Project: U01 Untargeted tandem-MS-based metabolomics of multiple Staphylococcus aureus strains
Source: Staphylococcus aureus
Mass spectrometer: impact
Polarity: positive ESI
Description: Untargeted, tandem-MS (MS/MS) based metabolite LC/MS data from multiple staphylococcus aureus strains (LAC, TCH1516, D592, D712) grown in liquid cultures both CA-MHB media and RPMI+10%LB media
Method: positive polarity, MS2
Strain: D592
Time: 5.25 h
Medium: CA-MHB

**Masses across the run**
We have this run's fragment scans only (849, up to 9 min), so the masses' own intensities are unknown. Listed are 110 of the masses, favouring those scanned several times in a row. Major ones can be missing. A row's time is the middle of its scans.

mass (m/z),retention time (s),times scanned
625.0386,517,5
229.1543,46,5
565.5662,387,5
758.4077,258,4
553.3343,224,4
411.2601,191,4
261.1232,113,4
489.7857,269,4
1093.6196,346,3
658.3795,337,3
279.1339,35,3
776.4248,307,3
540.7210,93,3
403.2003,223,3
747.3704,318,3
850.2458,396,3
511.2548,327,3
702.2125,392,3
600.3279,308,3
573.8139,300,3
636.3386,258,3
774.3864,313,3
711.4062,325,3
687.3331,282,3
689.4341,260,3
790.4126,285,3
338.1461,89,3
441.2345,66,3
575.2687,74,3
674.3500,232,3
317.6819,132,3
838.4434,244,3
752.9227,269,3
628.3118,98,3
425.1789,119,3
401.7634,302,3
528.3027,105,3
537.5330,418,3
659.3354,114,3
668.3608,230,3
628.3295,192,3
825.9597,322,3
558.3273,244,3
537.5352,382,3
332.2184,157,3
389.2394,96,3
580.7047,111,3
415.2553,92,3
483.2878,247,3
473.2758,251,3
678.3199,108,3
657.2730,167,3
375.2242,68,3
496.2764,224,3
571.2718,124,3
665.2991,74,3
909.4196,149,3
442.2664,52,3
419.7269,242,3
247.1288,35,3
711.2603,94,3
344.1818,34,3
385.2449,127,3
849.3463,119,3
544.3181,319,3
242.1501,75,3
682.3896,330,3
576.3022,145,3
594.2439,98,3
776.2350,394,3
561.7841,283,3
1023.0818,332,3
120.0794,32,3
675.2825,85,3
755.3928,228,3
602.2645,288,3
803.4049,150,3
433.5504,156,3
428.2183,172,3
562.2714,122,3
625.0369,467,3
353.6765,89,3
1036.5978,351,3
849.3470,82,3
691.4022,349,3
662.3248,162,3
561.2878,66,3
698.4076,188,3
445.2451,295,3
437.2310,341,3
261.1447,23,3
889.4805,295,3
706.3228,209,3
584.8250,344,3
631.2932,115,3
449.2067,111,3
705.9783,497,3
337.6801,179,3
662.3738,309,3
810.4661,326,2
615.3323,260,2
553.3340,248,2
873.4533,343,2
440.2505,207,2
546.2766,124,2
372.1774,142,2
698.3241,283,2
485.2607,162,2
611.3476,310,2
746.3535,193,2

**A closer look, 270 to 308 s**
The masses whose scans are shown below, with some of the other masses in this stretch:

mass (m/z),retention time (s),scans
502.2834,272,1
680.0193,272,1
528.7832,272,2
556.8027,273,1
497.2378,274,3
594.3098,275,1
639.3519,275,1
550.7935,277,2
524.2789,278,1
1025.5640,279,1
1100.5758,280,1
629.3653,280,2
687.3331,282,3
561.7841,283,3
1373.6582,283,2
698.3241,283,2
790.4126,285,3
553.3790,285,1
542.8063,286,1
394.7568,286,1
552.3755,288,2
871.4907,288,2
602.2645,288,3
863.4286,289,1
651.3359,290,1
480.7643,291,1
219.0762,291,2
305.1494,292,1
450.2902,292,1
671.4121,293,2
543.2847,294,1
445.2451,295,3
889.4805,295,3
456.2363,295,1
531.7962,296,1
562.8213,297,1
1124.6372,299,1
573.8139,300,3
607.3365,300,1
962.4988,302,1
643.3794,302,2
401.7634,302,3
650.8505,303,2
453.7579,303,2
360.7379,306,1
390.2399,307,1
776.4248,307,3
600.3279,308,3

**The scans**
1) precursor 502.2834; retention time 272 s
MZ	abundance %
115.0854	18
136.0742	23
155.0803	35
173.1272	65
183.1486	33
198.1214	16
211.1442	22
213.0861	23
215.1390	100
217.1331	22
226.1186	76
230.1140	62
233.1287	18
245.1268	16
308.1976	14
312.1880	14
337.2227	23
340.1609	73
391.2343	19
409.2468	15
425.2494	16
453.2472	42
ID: Low-mass fragments fit 115.0854 C5H11N2O+. Formula: undetermined. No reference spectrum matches.

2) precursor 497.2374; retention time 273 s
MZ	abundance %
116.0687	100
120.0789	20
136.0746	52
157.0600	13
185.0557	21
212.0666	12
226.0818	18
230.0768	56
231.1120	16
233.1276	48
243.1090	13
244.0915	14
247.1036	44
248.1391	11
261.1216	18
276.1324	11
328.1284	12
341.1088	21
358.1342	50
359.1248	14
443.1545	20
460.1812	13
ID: Low-mass fragments fit 116.0687 C5H10NO2+. Formula: undetermined. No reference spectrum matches.

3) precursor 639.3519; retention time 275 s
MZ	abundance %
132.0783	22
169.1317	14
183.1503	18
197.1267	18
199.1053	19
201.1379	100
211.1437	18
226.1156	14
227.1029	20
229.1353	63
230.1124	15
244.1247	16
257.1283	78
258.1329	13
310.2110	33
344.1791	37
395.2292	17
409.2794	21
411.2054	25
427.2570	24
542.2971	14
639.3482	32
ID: C33H47N6O7+; most likely C33H46N6O7 as [M+H]+. No structure assigned. Confidence 0.76.
Peak formulas, by exact mass: 169.1317 C9H17N2O+; 197.1267 C10H17N2O2+; 201.1379 C13H17N2+; 211.1437 C11H19N2O2+; 230.1124 C9H16N3O4+; 244.1247 C5H18N5O6+; 257.1283 C15H17N2O2+; 310.2110 C16H28N3O3+; 344.1791 C15H26N3O6+; 542.2971 C28H40N5O6+ (C5H7NO lost); 639.3482 C33H47N6O7+ (precursor)

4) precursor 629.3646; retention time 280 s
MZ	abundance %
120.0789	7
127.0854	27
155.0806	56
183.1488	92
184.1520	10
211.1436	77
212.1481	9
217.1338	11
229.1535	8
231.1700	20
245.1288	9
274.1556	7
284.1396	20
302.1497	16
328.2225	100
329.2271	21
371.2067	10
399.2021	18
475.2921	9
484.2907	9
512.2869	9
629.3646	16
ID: [M+H]+ of C32H48N6O7; a weak lead is CCC(C)C(NC(=O)C1CCCN1C(=O)C(Cc1ccccc1)NC(=O)C1CCCN1C(=O)CN)C(=O)NC(C(=O)O)C(C)C or something close to it. Confidence 0.52. Class: Polypeptides.
Candidates for C32H48N6O7 [M+H]+, with the chance of each: 0.42 CCC(C)C(NC(=O)C1CCCN1C(=O)C(Cc1ccccc1)NC(=O)C1CCCN1C(=O)CN)C(=O)NC(C(=O)O)C(C)C; 0.07 CC(C)CC(NC(=O)C1CCCN1C(=O)C(Cc1ccccc1)NC(=O)C1CCCN1C(=O)CN)C(=O)NC(C(=O)O)C(C)C (in silico); 0.51 none of these
Peak formulas, by exact mass: 120.0789 C8H10N+; 127.0854 C6H11N2O+; 155.0806 C7H11N2O2+; 183.1488 C10H19N2O+; 211.1436 C11H19N2O2+; 217.1338 C13H17N2O+; 229.1535 C11H21N2O3+; 231.1700 C11H23N2O3+; 245.1288 C14H17N2O2+; 302.1497 C16H20N3O3+; 328.2225 C16H30N3O4+; 399.2021 C21H27N4O4+; 629.3646 C32H49N6O7+ (precursor)

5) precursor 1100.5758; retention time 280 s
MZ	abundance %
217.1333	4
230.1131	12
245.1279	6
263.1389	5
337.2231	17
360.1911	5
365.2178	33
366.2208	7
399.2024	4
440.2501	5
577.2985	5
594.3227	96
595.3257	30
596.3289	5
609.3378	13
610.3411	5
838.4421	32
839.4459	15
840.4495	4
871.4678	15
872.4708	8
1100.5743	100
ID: Ion formula C55H78N11O13+; adduct and structure open. Confidence 0.98. Class: Carboxylic acids and derivatives.
Peak formulas, by exact mass: 217.1333 C13H17N2O+; 245.1279 C14H17N2O2+; 263.1389 C14H19N2O3+; 1100.5743 C55H78N11O13+ (precursor)

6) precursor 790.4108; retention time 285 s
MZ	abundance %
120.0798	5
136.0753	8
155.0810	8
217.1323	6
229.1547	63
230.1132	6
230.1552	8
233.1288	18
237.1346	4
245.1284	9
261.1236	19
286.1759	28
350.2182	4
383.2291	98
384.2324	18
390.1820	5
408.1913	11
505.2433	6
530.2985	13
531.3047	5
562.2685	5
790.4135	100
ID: [M+H]+ of C41H55N7O9; probably CCC(C)C(NC(=O)C1CCCN1C(=O)CNC(=O)C1CCCN1C(=O)C(Cc1ccccc1)NC(=O)C1CCCN1C(=O)C(N)Cc1ccc(O)cc1)C(=O)O or a near isomer. Confidence 0.72.
Peak formulas, by exact mass: 120.0798 C8H10N+; 136.0753 C8H10NO+; 155.0810 C7H11N2O2+; 217.1323 C13H17N2O+; 229.1547 C11H21N2O3+; 233.1288 C13H17N2O2+; 237.1346 C11H17N4O2+; 245.1284 C14H17N2O2+; 261.1236 C14H17N2O3+; 790.4135 C41H56N7O9+ (precursor)

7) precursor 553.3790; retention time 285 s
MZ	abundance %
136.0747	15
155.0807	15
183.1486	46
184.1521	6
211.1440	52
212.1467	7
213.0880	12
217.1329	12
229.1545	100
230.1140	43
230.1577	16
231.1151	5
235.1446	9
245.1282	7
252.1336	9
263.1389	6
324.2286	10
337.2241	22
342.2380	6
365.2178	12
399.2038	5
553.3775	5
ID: C28H50N5O6+; most likely C28H49N5O6 as [M+H]+. No structure assigned. The selected precursor is its M+1 isotope peak. Confidence 0.84.

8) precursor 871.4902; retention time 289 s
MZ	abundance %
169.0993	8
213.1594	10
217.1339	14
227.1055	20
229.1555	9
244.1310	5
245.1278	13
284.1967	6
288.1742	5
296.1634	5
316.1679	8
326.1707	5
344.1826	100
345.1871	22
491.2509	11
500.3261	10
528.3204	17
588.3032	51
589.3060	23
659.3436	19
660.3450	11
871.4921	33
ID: C43H67N8O11+; most likely C43H66N8O11 as [M+H]+. No structure assigned. Confidence 0.75.
Peak formulas, by exact mass: 169.0993 C13H13+; 213.1594 C11H21N2O2+; 217.1339 C13H17N2O+; 227.1055 C15H15O2+; 245.1278 C14H17N2O2+; 284.1967 C14H26N3O3+; 296.1634 C19H22NO2+; 871.4921 C43H67N8O11+ (precursor)

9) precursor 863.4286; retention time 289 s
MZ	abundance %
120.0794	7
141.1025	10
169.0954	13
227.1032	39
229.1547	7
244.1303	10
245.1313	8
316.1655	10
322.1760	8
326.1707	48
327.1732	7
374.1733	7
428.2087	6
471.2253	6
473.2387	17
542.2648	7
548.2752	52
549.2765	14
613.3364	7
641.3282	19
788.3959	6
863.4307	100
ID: C43H59N8O11+; most likely C43H58N8O11 as [M+H]+. No structure assigned. Confidence 0.78.
Peak formulas, by exact mass: 120.0794 C8H10N+; 141.1025 C7H13N2O+; 169.0954 C8H13N2O2+; 229.1547 C11H21N2O3+; 788.3959 C41H54N7O9+ (C2H5NO2 lost); 863.4307 C43H59N8O11+ (precursor)

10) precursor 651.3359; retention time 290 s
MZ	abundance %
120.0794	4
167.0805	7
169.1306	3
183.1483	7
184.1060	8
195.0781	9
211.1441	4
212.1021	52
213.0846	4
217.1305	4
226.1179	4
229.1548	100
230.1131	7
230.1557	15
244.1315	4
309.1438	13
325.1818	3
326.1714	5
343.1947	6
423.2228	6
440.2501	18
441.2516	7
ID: C30H47N6O10+; most likely C30H46N6O10 as [M+H]+. No structure assigned. This scan alone may not settle the call. Confidence 0.88.
Peak formulas, by exact mass: 120.0794 C8H10N+; 167.0805 C8H11N2O2+; 183.1483 C10H19N2O+; 211.1441 C11H19N2O2+; 212.1021 C9H14N3O3+; 226.1179 C10H16N3O3+; 229.1548 C11H21N2O3+; 230.1131 C9H16N3O4+; 244.1315 C15H18NO2+

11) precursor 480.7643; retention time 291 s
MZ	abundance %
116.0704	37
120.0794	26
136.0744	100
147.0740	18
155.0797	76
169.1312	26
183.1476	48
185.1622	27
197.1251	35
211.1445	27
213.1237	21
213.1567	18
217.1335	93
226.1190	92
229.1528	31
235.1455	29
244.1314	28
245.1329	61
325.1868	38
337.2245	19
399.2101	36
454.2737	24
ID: Low-mass fragments fit 116.0704 C5H10NO2+. Formula: undetermined. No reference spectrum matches.

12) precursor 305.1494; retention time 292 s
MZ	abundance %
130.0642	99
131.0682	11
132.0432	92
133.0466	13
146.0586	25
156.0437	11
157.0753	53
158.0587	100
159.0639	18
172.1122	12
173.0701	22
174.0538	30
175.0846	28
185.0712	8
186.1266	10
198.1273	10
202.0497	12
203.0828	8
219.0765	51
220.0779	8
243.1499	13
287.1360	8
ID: C16H21N2O4+; most likely C16H20N2O4 as [M+H]+. No structure assigned. Confidence 0.90.
Peak formulas, by exact mass: 130.0642 C9H8N+; 132.0432 C8H6NO+; 146.0586 C9H8NO+; 156.0437 C10H6NO+; 157.0753 C10H9N2+; 158.0587 C10H8NO+; 172.1122 C12H14N+; 173.0701 C10H9N2O+; 174.0538 C10H8NO2+; 175.0846 C10H11N2O+; 185.0712 C11H9N2O+; 186.1266 C13H16N+; 198.1273 C14H16N+; 202.0497 C11H8NO3+; 219.0765 C11H11N2O3+ (C5H10O lost); 243.1499 C15H19N2O+ (CH2O3 lost); 287.1360 C16H19N2O3+ (H2O lost)

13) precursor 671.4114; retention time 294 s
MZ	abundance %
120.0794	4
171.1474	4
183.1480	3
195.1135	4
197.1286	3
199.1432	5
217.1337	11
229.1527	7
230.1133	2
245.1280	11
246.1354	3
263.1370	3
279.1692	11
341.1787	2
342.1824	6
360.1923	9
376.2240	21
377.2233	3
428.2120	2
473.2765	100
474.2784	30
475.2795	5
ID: [M+H]+ of C35H54N6O7; a weak lead is CC(C)CC(NC(=O)C(Cc1ccccc1)NC(=O)C1CCCN1C(=O)C1CCCN1C(=O)C(NC(=O)C(N)C(C)C)C(C)C)C(=O)O or something close to it. Confidence 0.57. Class: Polypeptides.
Peak formulas, by exact mass: 120.0794 C8H10N+; 171.1474 C9H19N2O+; 199.1432 C10H19N2O2+; 217.1337 C13H17N2O+; 229.1527 C11H21N2O3+; 245.1280 C14H17N2O2+; 279.1692 C15H23N2O3+; 473.2765 C25H37N4O5+

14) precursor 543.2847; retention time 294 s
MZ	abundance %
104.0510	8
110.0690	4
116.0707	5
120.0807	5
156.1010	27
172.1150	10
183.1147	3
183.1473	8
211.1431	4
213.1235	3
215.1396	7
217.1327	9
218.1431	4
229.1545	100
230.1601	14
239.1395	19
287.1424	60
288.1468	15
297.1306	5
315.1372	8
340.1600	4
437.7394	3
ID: Tentative composition C25H43N4O7S+. Confidence 0.71.
Peak formulas, by exact mass: 104.0510 C4H10NS+; 116.0707 C5H10NO2+; 120.0807 C8H10N+; 156.1010 C8H14NO2+; 172.1150 C9H18NS+; 183.1473 C10H19N2O+; 215.1396 C10H19N2O3+; 217.1327 C13H17N2O+; 229.1545 C11H21N2O3+; 315.1372 C14H23N2O4S+

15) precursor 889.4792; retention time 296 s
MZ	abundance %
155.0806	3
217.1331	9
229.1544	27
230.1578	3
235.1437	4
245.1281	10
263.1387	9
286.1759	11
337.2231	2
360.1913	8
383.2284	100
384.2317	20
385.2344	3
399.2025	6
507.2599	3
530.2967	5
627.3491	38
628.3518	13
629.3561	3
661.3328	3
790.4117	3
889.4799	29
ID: [M+H]+ of C46H64N8O10; a weak lead is CCC(C)C(NC(=O)C1CCCN1C(=O)CNC(=O)C1CCCN1C(=O)C(Cc1ccccc1)NC(=O)C1CCCN1C(=O)C(Cc1ccc(O)cc1)NC(=O)C(N)C(C)C)C(=O)O or something close to it. Confidence 0.51. Class: Carboxylic acids and derivatives.
Candidates for C46H64N8O10 [M+H]+, with the chance of each: 0.38 CCC(C)C(NC(=O)C1CCCN1C(=O)CNC(=O)C1CCCN1C(=O)C(Cc1ccccc1)NC(=O)C1CCCN1C(=O)C(Cc1ccc(O)cc1)NC(=O)C(N)C(C)C)C(=O)O; 0.62 none of these
Peak formulas, by exact mass: 217.1331 C13H17N2O+; 229.1544 C11H21N2O3+; 245.1281 C14H17N2O2+; 263.1387 C14H19N2O3+; 889.4799 C46H65N8O10+ (precursor)

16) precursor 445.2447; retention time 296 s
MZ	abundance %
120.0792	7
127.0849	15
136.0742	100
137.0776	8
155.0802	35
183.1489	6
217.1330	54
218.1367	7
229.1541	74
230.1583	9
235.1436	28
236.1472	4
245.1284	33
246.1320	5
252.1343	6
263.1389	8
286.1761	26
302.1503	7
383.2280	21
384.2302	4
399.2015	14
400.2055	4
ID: Precursor loses C2H6O to 399.2015. Candidate ion formulas, none certain: C23H33N4O5+, score 0.12. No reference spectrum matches.

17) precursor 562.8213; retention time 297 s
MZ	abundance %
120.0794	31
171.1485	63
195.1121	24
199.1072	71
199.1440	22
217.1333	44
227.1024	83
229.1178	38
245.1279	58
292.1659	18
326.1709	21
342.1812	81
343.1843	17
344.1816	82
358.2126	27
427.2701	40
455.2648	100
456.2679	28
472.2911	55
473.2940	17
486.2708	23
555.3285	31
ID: Formula: undetermined. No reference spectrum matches.

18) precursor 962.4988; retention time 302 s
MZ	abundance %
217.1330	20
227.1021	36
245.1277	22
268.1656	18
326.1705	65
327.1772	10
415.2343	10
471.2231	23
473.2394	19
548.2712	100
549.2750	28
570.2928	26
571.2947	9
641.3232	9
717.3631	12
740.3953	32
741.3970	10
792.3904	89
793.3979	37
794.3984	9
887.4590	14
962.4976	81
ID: C48H68N9O12+; most likely C48H67N9O12 as [M+H]+. No structure assigned. Confidence 0.85. Class: Carboxylic acids and derivatives.
Candidates for C48H67N9O12 [M+H]+, with the chance of each: 0.14 CC(NC(=O)C(N)C(C)C)C(=O)N1CCCC1C(=O)NC(Cc1ccccc1)C(=O)N1CCCC1C(=O)NC(CCC(=O)O)C(=O)NC(C(=O)NC(Cc1ccccc1)C(=O)NCC(=O)O)C(C)C (in silico); 0.86 none of these
Peak formulas, by exact mass: 217.1330 C13H17N2O+; 245.1277 C14H17N2O2+; 887.4590 C46H63N8O10+ (C2H5NO2 lost); 962.4976 C48H68N9O12+ (precursor)

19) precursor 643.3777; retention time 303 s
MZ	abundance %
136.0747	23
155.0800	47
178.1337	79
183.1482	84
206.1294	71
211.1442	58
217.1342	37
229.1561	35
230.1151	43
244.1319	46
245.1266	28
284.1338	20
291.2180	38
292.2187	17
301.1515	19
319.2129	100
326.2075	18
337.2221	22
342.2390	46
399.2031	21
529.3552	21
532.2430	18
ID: C33H51N6O7+; most likely C33H50N6O7 as [M+H]+. No structure assigned. Confidence 0.86. Class: Polypeptides. This scan alone may not settle the call.
Candidates for C33H50N6O7 [M+H]+, with the chance of each: 0.08 CCC(C)C(NC(=O)C1CCCN1C(=O)C(Cc1ccccc1)NC(=O)C1CCCN1C(=O)CN)C(=O)NC(CC(C)C)C(=O)O; 0.07 CCC(C)C(NC(=O)C(NC(=O)C1CCCN1C(=O)C(Cc1ccccc1)NC(=O)C1CCCN1C(=O)CN)C(C)CC)C(=O)O; 0.85 none of these
Peak formulas, by exact mass: 136.0747 C8H10NO+; 155.0800 C7H11N2O2+; 178.1337 C10H16N3+; 183.1482 C10H19N2O+; 211.1442 C11H19N2O2+; 217.1342 C13H17N2O+; 244.1319 C15H18NO2+; 245.1266 C14H17N2O2+; 284.1338 C11H18N5O4+; 399.2031 C21H27N4O4+

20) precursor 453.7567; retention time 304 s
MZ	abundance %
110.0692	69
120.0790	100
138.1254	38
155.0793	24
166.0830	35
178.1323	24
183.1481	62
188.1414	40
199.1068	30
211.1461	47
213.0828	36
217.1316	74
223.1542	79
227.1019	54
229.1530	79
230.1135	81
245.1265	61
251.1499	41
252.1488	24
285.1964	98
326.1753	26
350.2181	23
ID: Formula: undetermined. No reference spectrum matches.

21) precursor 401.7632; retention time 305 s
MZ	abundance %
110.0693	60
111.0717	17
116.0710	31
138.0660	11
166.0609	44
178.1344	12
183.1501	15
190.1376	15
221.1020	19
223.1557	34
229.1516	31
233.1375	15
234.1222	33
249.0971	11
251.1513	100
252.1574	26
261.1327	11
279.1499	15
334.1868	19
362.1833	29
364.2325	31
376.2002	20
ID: Low-mass fragments fit 116.0710 C5H10NO2+. Formula: undetermined. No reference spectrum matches.

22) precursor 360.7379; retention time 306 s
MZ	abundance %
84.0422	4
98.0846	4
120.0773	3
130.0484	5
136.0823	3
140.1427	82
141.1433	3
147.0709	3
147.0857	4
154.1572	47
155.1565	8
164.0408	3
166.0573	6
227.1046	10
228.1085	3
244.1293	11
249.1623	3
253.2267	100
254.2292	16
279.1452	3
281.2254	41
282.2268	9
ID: Low-mass fragments fit 154.1572 C10H20N+, 140.1427 C9H18N+. Formula: undetermined. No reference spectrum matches.

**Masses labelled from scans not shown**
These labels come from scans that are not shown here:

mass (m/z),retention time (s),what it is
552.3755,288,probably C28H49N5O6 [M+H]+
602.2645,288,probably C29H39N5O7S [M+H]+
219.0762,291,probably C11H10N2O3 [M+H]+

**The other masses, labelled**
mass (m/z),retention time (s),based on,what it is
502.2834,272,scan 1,unlabelled
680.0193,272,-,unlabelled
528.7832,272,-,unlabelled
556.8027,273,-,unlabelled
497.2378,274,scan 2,unlabelled
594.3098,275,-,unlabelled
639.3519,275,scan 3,probably C33H46N6O7 [M+H]+
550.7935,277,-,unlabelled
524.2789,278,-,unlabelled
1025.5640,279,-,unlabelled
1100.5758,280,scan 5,C55H78N11O13+
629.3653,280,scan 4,"tentatively CCC(C)C(NC(=O)C1CCCN1C(=O)C(Cc1ccccc1)NC(=O)C1CCCN1C(=O)CN)C(=O)NC(C(=O)O)C(C)C or an isomer, C32H48N6O7 [M+H]+"
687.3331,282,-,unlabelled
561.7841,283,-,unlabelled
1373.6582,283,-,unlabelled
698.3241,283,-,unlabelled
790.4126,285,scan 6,"likely CCC(C)C(NC(=O)C1CCCN1C(=O)CNC(=O)C1CCCN1C(=O)C(Cc1ccccc1)NC(=O)C1CCCN1C(=O)C(N)Cc1ccc(O)cc1)C(=O)O or an isomer, C41H55N7O9 [M+H]+"
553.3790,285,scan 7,perhaps an isotope peak of C28H50N5O6+
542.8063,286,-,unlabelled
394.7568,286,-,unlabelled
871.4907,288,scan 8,probably C43H66N8O11 [M+H]+
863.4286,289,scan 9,probably C43H58N8O11 [M+H]+
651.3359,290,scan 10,probably C30H46N6O10 [M+H]+
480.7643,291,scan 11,unlabelled
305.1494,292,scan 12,probably C16H20N2O4 [M+H]+
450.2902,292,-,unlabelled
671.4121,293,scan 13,"tentatively CC(C)CC(NC(=O)C(Cc1ccccc1)NC(=O)C1CCCN1C(=O)C1CCCN1C(=O)C(NC(=O)C(N)C(C)C)C(C)C)C(=O)O or an isomer, C35H54N6O7 [M+H]+"
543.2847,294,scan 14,tentatively C25H43N4O7S+
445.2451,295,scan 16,unlabelled
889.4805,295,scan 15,"tentatively CCC(C)C(NC(=O)C1CCCN1C(=O)CNC(=O)C1CCCN1C(=O)C(Cc1ccccc1)NC(=O)C1CCCN1C(=O)C(Cc1ccc(O)cc1)NC(=O)C(N)C(C)C)C(=O)O or an isomer, C46H64N8O10 [M+H]+"
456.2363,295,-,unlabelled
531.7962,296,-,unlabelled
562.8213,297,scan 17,unlabelled
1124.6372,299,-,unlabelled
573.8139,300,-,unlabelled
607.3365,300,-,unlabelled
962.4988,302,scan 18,probably C48H67N9O12 [M+H]+
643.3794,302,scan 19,probably C33H50N6O7 [M+H]+
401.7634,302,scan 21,unlabelled
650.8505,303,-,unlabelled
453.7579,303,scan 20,unlabelled
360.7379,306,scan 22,unlabelled
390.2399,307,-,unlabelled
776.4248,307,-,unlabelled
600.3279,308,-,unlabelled